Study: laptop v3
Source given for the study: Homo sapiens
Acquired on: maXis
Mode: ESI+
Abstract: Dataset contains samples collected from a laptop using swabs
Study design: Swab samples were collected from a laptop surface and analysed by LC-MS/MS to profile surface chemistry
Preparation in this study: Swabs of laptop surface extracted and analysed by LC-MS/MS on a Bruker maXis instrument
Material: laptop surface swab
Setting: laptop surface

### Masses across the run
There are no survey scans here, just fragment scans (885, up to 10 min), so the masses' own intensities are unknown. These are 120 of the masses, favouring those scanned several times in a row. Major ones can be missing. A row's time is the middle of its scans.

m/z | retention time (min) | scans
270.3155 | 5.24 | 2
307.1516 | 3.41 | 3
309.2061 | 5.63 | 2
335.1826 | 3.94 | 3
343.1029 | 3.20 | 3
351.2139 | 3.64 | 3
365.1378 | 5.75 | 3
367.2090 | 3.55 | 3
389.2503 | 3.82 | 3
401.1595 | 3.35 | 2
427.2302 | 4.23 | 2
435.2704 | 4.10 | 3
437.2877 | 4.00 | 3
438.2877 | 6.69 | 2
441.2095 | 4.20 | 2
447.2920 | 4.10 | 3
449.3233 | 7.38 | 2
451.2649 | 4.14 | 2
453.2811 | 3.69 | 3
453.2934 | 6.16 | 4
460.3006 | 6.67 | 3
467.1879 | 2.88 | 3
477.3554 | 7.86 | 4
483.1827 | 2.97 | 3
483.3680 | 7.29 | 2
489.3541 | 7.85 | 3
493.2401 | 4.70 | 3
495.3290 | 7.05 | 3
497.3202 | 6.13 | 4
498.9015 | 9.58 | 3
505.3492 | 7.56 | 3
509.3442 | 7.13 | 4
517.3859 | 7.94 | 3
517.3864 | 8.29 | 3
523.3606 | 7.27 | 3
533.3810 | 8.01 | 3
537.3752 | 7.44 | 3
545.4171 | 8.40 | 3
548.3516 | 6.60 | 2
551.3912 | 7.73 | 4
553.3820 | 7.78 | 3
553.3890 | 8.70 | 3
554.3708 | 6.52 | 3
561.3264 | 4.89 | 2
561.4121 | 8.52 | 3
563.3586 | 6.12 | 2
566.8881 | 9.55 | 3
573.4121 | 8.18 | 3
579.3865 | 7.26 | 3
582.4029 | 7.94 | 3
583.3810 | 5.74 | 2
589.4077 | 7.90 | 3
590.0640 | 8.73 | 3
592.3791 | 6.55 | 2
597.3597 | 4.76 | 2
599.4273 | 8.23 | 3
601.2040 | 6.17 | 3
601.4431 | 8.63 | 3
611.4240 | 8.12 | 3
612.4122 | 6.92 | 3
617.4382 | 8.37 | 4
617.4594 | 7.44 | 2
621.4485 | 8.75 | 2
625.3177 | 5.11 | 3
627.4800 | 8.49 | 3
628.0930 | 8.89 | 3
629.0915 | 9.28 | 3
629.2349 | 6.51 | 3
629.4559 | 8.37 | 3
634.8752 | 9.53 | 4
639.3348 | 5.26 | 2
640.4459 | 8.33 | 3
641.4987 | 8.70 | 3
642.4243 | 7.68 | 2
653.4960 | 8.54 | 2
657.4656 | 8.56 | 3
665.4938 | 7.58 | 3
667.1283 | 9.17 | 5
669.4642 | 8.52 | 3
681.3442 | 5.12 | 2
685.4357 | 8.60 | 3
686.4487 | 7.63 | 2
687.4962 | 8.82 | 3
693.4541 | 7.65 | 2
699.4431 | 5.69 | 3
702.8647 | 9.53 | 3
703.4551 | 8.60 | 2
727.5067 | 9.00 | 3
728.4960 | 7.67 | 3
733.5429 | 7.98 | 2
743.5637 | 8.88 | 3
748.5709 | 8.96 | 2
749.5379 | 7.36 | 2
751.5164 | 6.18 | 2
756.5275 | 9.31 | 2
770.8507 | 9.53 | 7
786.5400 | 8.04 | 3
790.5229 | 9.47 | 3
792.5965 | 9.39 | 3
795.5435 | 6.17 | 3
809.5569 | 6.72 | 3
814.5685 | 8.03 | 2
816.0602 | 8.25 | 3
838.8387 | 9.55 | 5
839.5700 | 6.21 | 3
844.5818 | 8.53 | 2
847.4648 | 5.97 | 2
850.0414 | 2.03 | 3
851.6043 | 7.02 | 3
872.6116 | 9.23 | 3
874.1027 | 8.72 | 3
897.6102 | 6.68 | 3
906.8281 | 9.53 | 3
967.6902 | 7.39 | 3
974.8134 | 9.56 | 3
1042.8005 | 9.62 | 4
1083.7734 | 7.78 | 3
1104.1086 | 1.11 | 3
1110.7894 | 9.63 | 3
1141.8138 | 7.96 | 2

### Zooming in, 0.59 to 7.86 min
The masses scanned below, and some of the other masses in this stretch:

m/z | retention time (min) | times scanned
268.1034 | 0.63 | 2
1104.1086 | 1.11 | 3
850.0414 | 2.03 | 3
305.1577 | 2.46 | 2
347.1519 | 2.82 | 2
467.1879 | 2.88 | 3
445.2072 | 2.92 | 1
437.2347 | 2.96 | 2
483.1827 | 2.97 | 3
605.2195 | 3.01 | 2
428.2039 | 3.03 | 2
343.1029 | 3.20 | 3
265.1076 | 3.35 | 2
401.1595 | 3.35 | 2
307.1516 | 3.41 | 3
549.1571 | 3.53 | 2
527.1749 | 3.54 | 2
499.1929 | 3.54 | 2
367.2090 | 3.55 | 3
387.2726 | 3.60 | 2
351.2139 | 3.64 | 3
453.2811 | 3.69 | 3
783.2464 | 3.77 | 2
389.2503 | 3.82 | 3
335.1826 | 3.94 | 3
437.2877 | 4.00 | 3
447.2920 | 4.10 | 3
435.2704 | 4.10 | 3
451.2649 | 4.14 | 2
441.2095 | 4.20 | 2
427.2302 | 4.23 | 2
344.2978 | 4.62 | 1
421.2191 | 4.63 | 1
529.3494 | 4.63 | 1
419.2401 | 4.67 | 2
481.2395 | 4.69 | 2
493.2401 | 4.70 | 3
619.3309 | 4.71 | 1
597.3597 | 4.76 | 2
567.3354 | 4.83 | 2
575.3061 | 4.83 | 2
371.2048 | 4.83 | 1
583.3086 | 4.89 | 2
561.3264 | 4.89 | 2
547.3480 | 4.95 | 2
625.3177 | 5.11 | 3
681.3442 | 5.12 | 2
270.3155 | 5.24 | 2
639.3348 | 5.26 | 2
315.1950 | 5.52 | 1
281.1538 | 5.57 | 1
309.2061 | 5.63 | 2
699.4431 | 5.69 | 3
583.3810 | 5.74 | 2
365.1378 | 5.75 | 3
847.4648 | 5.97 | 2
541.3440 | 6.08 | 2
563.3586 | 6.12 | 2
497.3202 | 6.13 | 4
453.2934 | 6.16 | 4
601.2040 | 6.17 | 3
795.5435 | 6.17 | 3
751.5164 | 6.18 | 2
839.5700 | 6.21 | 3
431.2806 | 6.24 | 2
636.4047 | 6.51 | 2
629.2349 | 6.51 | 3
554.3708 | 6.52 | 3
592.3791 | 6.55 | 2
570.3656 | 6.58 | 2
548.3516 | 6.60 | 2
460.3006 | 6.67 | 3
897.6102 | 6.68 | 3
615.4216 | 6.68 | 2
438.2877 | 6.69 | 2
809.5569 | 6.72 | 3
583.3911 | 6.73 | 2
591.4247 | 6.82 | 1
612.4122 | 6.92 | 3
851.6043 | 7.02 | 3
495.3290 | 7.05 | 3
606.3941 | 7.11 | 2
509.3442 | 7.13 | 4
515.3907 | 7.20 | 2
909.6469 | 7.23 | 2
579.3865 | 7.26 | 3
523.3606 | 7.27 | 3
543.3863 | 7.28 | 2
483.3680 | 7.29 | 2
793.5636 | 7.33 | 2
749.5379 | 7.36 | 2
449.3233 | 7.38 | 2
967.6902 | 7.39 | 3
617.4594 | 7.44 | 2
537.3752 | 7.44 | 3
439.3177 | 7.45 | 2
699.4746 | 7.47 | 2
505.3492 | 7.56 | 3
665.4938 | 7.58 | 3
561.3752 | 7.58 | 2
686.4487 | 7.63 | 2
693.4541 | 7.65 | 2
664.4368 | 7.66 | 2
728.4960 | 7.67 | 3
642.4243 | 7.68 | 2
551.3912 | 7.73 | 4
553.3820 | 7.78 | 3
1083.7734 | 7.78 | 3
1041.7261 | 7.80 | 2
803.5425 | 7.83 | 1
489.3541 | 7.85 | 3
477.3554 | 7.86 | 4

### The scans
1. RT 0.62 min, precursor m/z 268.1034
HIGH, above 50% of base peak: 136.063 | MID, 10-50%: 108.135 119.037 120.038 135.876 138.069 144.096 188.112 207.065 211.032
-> Ion formula C10H14N5O4+; adduct and structure open. Estimated probability 0.96.
Assigned peaks:
  211.032 C6H5N5O4+•
  207.065 C9H9N3O3+•
  136.063 C5H6N5+
  119.037 C7H5NO+•

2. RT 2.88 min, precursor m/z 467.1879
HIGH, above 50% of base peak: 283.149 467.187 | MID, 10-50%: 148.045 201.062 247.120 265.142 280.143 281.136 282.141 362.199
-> Ion formula probably C21H32NaO10+. Another ion of the same compound would help confirm this.

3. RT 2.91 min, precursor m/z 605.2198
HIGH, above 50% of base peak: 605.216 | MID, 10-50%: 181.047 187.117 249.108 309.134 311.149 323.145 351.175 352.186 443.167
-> [M+Na]+ of C28H38O13; a weak lead is 5,5'-Dimethoxylariciresinol 4-O-glucoside, COc1cc(CC2COC(c3cc(OC)c(OC4OC(CO)C(O)C(O)C4O)c(OC)c3)C2CO)cc(OC)c1O or something close to it. Estimated probability 0.52.
Assigned peaks:
  605.216 precursor
  443.167 C22H28NaO8+
  351.175 C26H23O+
  311.149 C16H23O6+
  309.134 C16H21O6+
  249.108 C12H18NaO4+
  181.047 C7H10NaO4+

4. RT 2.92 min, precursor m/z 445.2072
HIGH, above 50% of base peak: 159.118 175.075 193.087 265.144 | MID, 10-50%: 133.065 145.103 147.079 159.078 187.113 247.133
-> [M+H]+ of C21H32O10; a weak lead is dihydrophaseic acid 4-O-glucoside, CC(C=CC1(O)C2(C)COC1(C)CC(OC1OC(CO)C(O)C(O)C1O)C2)=CC(=O)O or something close to it.

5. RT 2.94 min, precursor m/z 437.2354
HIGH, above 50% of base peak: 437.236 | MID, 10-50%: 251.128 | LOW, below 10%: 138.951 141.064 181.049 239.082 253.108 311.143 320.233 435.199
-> Unknown.

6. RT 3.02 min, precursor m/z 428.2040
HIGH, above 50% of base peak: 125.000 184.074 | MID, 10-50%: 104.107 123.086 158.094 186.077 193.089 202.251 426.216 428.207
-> By mass alone: 104.107 C5H14NO+.

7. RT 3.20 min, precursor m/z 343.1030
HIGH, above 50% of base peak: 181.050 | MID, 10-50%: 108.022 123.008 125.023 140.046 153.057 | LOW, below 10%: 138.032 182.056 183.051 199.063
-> Ion formula probably C15H19O9+. Estimated probability 0.83.
Assigned peaks:
  183.051 C5H11O7+
  181.050 C9H9O4+
  140.046 C7H8O3+•
  125.023 C6H5O3+

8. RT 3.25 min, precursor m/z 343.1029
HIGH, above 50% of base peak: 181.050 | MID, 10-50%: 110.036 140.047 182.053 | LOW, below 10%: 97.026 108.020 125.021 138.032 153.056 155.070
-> C15H19O9+; most likely C15H18O9 as [M+H]+. No structure assigned. Estimated probability 0.82.
Assigned peaks:
  181.050 C9H9O4+
  155.070 C8H11O3+
  140.047 C7H8O3+•
  110.036 C6H6O2+•

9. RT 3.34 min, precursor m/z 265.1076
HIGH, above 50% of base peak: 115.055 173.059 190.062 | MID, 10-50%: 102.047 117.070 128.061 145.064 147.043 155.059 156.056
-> C14H17O5+; most likely C14H16O5 as [M+H]+. No structure assigned. Estimated probability 0.76.
Possible structures for C14H16O5 [M+H]+ (probability):
  10% COC(=O)C=CC=Cc1cc(OC)c(O)c(OC)c1
  90% none of these
Assigned peaks:
  190.062 C11H10O3+•
  173.059 C11H9O2+
  156.056 C11H8O+•
  147.043 C9H7O2+
  145.064 C10H9O+
  128.061 C10H8+•
  117.070 C9H9+
  115.055 C9H7+
  102.047 C8H6+•

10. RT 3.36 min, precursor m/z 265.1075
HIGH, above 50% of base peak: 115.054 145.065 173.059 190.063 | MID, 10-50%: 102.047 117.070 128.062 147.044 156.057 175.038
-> Ion formula C14H17O5+; adduct and structure open. Estimated probability 0.95.
Assigned peaks:
  190.063 C11H10O3+•
  175.038 C10H7O3+
  173.059 C11H9O2+
  156.057 C11H8O+•
  147.044 C9H7O2+
  145.065 C10H9O+
  128.062 C10H8+•
  117.070 C9H9+
  115.054 C9H7+
  102.047 C8H6+•

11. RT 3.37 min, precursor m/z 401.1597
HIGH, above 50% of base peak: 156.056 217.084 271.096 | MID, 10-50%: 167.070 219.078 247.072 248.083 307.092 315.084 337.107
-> Ion formula C22H25O7+; adduct and structure open.

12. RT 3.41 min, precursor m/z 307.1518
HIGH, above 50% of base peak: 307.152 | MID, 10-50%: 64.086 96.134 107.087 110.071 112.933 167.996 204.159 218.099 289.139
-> Ion formula probably C15H24NaO5+.

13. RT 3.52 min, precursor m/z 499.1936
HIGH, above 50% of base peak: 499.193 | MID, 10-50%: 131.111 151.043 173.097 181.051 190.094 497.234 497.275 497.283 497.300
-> Ion formula C25H32NaO9+; adduct and structure open. Another ion of the same compound would help confirm this.

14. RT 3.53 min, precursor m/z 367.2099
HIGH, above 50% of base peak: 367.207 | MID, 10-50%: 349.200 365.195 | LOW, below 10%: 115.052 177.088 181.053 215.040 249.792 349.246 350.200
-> Ion formula probably C18H32NaO6+. A better scan would help confirm this.

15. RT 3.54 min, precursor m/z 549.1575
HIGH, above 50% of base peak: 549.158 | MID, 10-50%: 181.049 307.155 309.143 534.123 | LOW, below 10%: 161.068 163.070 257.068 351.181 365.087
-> Ion formula probably C24H30NaO13+.

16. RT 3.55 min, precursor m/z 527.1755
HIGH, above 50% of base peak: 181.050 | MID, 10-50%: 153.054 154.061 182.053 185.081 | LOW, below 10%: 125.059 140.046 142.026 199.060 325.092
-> [M+H]+ of C24H30O13; a weak lead is COc1cc(C(=O)OCC2OC(Oc3cc(OC)c(OC)c(OC)c3)C(O)C(O)C2O)cc(OC)c1O or something close to it. Estimated probability 0.53. Likely class: Tannins.
Possible structures for C24H30O13 [M+H]+ (probability):
  12% COc1cc(C(=O)OCC2OC(Oc3cc(OC)c(OC)c(OC)c3)C(O)C(O)C2O)cc(OC)c1O
  4% COc1cc(OC)c(OC2OC(COC(=O)c3cc(OC)c(O)c(OC)c3)C(O)C(O)C2O)c(OC)c1 (in silico)
  84% none of these
Assigned peaks:
  325.092 C15H17O8+
  199.060 C9H11O5+
  185.081 C9H13O4+
  181.050 C9H9O4+
  153.054 C8H9O3+
  125.059 C7H9O2+

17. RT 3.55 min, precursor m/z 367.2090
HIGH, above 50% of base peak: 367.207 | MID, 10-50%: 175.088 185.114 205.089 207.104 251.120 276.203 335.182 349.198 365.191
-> Ion formula probably C18H32NaO6+. A better scan would help confirm this.

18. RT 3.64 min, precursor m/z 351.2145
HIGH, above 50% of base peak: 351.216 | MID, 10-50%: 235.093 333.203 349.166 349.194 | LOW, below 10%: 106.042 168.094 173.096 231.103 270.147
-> Ion formula probably C18H32NaO5+. The call may need more than this one scan.

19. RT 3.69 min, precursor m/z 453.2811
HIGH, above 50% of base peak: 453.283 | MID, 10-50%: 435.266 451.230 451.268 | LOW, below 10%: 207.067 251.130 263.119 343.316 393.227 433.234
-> No annotation.

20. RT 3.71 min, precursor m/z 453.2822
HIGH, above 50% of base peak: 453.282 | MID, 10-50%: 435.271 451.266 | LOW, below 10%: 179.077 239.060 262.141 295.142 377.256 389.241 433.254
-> Neutral losses: H2O to 435.271.

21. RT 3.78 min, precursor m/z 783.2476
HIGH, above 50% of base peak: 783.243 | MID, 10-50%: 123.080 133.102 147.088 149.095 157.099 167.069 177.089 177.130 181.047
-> C37H44NaO17+; most likely C37H44O17 as [M+Na]+. No structure assigned. Another ion of the same compound would help confirm this. Estimated probability 0.71.
Assigned peaks:
  783.243 precursor
  181.047 C7H10NaO4+
  177.089 C9H14NaO2+
  167.069 C9H11O3+
  149.095 C10H13O+
  133.102 C10H13+
  123.080 C8H11O+

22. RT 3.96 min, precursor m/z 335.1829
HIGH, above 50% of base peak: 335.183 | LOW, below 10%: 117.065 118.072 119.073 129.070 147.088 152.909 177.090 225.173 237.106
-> Ion formula probably C15H31N2O2S2+. The call may need more than this one scan.

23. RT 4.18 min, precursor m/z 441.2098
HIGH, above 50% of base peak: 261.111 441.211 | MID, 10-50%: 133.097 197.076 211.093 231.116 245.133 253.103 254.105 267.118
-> Ion formula probably C20H34NaO9+. Another ion of the same compound would help confirm this.

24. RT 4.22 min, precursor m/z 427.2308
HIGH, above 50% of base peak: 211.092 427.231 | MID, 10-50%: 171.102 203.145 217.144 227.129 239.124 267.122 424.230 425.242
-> Ion formula probably C20H36NaO8+. Another ion of the same compound would help confirm this. Much of the strong signal is not assigned to this ion.

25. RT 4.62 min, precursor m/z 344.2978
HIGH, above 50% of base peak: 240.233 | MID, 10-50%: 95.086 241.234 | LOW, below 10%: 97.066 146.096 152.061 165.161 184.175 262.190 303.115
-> Ion formula probably C19H39N2O3+. The selected precursor is its M+1 isotope peak. Estimated probability 0.60.

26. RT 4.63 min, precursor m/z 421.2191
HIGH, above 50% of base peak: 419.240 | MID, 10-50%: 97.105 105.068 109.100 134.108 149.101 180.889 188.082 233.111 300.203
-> By mass alone: 109.100 C8H13+.

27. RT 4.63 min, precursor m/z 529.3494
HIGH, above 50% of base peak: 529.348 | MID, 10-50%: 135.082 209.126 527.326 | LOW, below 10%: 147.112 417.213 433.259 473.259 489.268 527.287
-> Ion formula probably C30H50NaO6+. A better scan would help confirm this.

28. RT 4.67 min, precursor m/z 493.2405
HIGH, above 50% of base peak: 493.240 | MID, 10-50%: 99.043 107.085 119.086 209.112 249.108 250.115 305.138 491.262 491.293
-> By mass alone: 119.086 C9H11+, 107.085 C8H11+.

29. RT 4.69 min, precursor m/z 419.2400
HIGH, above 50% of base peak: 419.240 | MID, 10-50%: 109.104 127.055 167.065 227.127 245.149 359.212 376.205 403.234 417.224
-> By mass alone: 127.055 C10H7+.

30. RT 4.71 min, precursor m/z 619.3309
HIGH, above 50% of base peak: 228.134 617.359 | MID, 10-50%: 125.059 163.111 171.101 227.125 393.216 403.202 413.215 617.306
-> Unknown.

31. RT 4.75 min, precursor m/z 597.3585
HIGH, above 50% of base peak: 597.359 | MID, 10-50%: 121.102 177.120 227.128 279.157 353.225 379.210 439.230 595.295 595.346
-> By mass alone: 121.102 C9H13+.

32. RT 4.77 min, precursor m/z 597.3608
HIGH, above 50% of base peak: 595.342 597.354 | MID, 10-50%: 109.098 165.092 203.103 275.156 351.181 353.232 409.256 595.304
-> By mass alone: 165.092 C10H13O2+.

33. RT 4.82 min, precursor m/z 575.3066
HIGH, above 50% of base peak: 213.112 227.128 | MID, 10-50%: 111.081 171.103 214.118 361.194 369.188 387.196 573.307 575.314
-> Ion formula probably C28H47O12+. A better scan would help confirm this.

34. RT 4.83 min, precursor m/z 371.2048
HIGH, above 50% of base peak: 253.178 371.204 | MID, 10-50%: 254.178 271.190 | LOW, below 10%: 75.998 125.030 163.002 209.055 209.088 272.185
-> No annotation.

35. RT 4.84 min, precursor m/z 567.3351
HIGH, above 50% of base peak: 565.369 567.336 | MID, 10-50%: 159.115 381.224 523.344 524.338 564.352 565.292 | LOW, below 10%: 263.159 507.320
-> Neutral losses: CO2 to 523.344.

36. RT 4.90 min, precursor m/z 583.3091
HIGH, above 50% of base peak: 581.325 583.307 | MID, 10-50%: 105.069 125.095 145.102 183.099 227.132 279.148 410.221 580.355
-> Ion formula probably C28H48NaO11+. Another ion of the same compound would help confirm this.

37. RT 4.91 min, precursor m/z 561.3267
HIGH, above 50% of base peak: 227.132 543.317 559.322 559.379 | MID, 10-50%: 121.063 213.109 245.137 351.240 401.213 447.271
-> Neutral losses: H2O to 543.317.

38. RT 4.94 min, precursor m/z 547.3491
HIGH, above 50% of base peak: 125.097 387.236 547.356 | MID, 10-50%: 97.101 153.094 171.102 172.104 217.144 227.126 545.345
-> By mass alone: 171.102 C9H15O3+, 125.097 C8H13O+, 97.101 C7H13+.

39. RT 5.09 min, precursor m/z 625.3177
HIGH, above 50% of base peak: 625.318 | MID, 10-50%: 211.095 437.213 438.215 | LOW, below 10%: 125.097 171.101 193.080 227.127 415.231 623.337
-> Ion formula probably C30H50NaO12+.
Assigned peaks:
  625.318 precursor
  437.213 C21H34NaO8+
  171.101 C9H15O3+
  125.097 C8H13O+

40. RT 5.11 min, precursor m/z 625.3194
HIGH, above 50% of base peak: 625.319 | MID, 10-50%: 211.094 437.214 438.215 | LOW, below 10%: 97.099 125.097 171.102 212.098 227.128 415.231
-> Ion formula probably C30H50NaO12+.
Assigned peaks:
  625.319 precursor
  437.214 C21H34NaO8+
  227.128 C12H19O4+
  211.094 C9H16NaO4+
  171.102 C9H15O3+
  125.097 C8H13O+

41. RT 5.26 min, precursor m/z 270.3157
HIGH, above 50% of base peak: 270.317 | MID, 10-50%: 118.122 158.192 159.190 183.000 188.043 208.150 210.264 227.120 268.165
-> Ion formula C18H40N+; adduct and structure open.

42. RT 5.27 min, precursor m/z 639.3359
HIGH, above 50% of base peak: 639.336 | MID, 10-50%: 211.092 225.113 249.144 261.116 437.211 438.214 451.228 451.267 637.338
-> Ion formula probably C31H52NaO12+. Another ion of the same compound would help confirm this.

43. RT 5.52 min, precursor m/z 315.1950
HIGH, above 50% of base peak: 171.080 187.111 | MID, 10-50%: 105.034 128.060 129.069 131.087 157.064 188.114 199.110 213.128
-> Level 3: C20H26O3 | [M+H]+ | 1,4a-dimethyl-9-oxo-7-propan-2-yl-3,4,10,10a-tetrahydro-2H-phenanthrene-1-carboxylic acid or isomer | CC(C)c1ccc2c(c1)C(=O)CC1C(C)(C(=O)O)CCCC21C. Class: Lipids and lipid-like molecules > Prenol lipids.
Assigned peaks:
  213.128 C15H17O+
  199.110 C14H15O+
  187.111 C13H15O+
  171.080 C12H11O+
  129.069 C10H9+

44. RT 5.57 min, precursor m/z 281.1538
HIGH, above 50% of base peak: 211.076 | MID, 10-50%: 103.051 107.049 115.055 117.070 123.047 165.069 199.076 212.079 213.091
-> Ion formula C19H21O2+; adduct and structure open. Estimated probability 0.96.
Assigned peaks:
  213.091 C14H13O2+
  211.076 C14H11O2+
  199.076 C13H11O2+
  117.070 C9H9+
  115.055 C9H7+
  107.049 C7H7O+

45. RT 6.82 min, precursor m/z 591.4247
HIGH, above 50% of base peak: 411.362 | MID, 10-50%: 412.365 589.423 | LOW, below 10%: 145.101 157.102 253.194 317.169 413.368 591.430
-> C35H59O7+; most likely C35H58O7 as [M+H]+. No structure assigned. Estimated probability 0.91.
Possible structures for C35H58O7 [M+H]+ (probability):
  47% CCC(CCC(C)C1CCC2C3C(=O)C=C4CC(OC5OC(CO)C(O)C(O)C5O)CCC4(C)C3CCC12C)C(C)C
  53% none of these
Assigned peaks:
  411.362 C29H47O+
  157.102 C12H13+
  145.101 C11H13+

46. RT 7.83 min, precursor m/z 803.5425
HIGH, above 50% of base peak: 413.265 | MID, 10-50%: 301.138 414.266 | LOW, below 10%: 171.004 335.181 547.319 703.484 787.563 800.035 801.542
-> Ion formula C48H76NaO8+; adduct and structure open. Estimated probability 0.97. Likely class: Steroids and steroid derivatives.
Assigned peaks:
  413.265 C24H38NaO4+

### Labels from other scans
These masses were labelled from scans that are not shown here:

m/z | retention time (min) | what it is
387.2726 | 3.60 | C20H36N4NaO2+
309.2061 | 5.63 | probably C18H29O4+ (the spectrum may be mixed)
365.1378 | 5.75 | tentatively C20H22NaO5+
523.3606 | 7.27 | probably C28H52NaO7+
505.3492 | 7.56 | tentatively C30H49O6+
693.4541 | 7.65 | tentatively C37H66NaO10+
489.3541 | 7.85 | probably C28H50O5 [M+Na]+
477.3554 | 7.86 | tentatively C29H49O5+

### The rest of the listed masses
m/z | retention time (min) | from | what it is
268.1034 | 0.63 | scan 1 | C10H14N5O4+
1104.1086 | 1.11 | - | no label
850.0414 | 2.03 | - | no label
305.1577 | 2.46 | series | likely a PEG-type polymer or detergent, in a series 44.026 Da apart in neutral mass
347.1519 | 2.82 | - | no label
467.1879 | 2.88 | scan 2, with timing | probably [M+Na]+ of the molecule that gives 445.2072 (tentatively dihydrophaseic acid 4-O-glucoside or an isomer)
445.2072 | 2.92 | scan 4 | tentatively dihydrophaseic acid 4-O-glucoside or an isomer, C21H32O10 [M+H]+
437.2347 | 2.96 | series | likely a PEG-type polymer or detergent, in a series 44.026 Da apart in neutral mass
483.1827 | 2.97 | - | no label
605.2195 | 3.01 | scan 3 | tentatively 5,5'-Dimethoxylariciresinol 4-O-glucoside or an isomer, C28H38O13 [M+Na]+
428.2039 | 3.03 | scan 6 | no label
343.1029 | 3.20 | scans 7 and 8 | probably C15H18O9 [M+H]+
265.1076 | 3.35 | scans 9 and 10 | probably C14H16O5 [M+H]+
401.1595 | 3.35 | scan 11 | probably C22H25O7+
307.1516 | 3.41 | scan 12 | tentatively C15H24NaO5+
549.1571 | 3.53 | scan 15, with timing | probably [M+Na]+ of the molecule that gives 527.1749 (C24H30O13)
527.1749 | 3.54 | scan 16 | tentatively COc1cc(C(=O)OCC2OC(Oc3cc(OC)c(OC)c(OC)c3)C(O)C(O)C2O)cc(OC)c1O or an isomer, C24H30O13 [M+H]+
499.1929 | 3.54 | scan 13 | probably C25H32NaO9+
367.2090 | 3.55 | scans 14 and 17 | tentatively C18H32NaO6+
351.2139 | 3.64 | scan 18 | tentatively C18H32NaO5+
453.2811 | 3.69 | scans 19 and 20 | no label
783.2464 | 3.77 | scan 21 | probably C37H44O17 [M+Na]+
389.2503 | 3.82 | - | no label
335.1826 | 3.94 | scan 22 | tentatively C15H31N2O2S2+
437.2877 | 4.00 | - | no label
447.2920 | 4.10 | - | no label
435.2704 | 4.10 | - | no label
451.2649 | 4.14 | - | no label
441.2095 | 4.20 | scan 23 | tentatively C20H34NaO9+
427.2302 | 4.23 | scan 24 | tentatively C20H36NaO8+ (the spectrum may be mixed)
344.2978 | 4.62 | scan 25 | perhaps an isotope peak of C19H39N2O3+
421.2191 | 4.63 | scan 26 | no label
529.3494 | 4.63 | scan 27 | tentatively C30H50NaO6+
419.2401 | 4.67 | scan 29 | no label
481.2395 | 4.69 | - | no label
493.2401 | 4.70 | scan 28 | no label
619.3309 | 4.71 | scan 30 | no label
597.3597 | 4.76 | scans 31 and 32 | no label
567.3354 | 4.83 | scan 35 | no label
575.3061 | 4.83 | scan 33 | tentatively C28H47O12+
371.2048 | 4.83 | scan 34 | no label
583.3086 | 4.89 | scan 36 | tentatively C28H48NaO11+
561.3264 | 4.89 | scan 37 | no label
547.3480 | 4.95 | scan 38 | no label
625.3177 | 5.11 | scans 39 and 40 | tentatively C30H50NaO12+
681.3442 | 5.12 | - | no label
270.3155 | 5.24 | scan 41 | probably C18H40N+
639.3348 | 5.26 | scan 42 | tentatively C31H52NaO12+
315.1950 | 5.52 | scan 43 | tentatively 1,4a-dimethyl-9-oxo-7-propan-2-yl-3,4,10,10a-tetrahydro-2H-phenanthrene-1-carboxylic acid or an isomer, C20H26O3 [M+H]+
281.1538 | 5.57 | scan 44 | C19H21O2+
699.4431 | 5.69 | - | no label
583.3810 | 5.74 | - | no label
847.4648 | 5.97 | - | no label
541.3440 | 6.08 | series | likely a PEG-type polymer or detergent, in a series 44.026 Da apart in neutral mass
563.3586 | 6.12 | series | likely a PEG-type polymer or detergent, in a series 44.026 Da apart in neutral mass
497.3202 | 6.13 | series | likely a PEG-type polymer or detergent, in a series 44.026 Da apart in neutral mass
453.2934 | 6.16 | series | likely a PEG-type polymer or detergent, in a series 44.026 Da apart in neutral mass
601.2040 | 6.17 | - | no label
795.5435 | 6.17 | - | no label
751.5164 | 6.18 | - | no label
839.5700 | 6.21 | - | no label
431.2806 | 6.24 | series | likely a PEG-type polymer or detergent, in a series 44.026 Da apart in neutral mass
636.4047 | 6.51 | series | likely a PEG-type polymer or detergent, in a series 44.026 Da apart in neutral mass
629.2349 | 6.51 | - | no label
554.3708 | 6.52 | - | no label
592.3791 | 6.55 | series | likely a PEG-type polymer or detergent, in a series 44.026 Da apart in neutral mass
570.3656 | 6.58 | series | likely a PEG-type polymer or detergent, in a series 44.026 Da apart in neutral mass
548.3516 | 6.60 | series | likely a PEG-type polymer or detergent, in a series 44.026 Da apart in neutral mass
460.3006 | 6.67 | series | likely a PEG-type polymer or detergent, in a series 44.026 Da apart in neutral mass
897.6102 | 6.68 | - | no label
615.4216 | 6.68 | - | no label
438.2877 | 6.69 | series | likely a PEG-type polymer or detergent, in a series 44.026 Da apart in neutral mass
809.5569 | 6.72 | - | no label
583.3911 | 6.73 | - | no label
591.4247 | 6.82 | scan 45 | probably C35H58O7 [M+H]+
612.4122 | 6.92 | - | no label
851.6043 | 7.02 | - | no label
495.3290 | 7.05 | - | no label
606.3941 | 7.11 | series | likely a PEG-type polymer or detergent, in a series 44.026 Da apart in neutral mass
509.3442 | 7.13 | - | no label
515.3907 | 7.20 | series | likely a PEG-type polymer or detergent, in a series 44.026 Da apart in neutral mass
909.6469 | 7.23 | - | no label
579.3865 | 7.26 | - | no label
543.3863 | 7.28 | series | likely a PEG-type polymer or detergent, in a series 44.026 Da apart in neutral mass
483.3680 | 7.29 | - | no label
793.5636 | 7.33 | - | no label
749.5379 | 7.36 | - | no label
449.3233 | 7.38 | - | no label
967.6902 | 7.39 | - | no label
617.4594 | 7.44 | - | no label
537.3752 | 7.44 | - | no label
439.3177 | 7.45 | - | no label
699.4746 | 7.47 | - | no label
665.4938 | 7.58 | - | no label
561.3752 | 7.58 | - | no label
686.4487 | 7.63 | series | likely a PEG-type polymer or detergent, in a series 44.026 Da apart in neutral mass
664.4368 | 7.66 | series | likely a PEG-type polymer or detergent, in a series 44.026 Da apart in neutral mass
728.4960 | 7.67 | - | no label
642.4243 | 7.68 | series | likely a PEG-type polymer or detergent, in a series 44.026 Da apart in neutral mass
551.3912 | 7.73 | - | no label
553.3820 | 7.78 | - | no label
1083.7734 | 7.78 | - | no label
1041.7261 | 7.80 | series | likely a PEG-type polymer or detergent, in a series 44.026 Da apart in neutral mass
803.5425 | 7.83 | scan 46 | C48H76NaO8+

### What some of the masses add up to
- At 2.92 min, 2 masses probably come from one molecule, tentatively dihydrophaseic acid 4-O-glucoside or an isomer (C21H32O10): 445.2072 [M+H]+ and 467.1879 [M+Na]+.
- At 3.54 min, 2 masses probably come from one molecule, tentatively COc1cc(C(=O)OCC2OC(Oc3cc(OC)c(OC)c(OC)c3)C(O)C(O)C2O)cc(OC)c1O or an isomer (C24H30O13): 527.1749 [M+H]+ and 549.1571 [M+Na]+.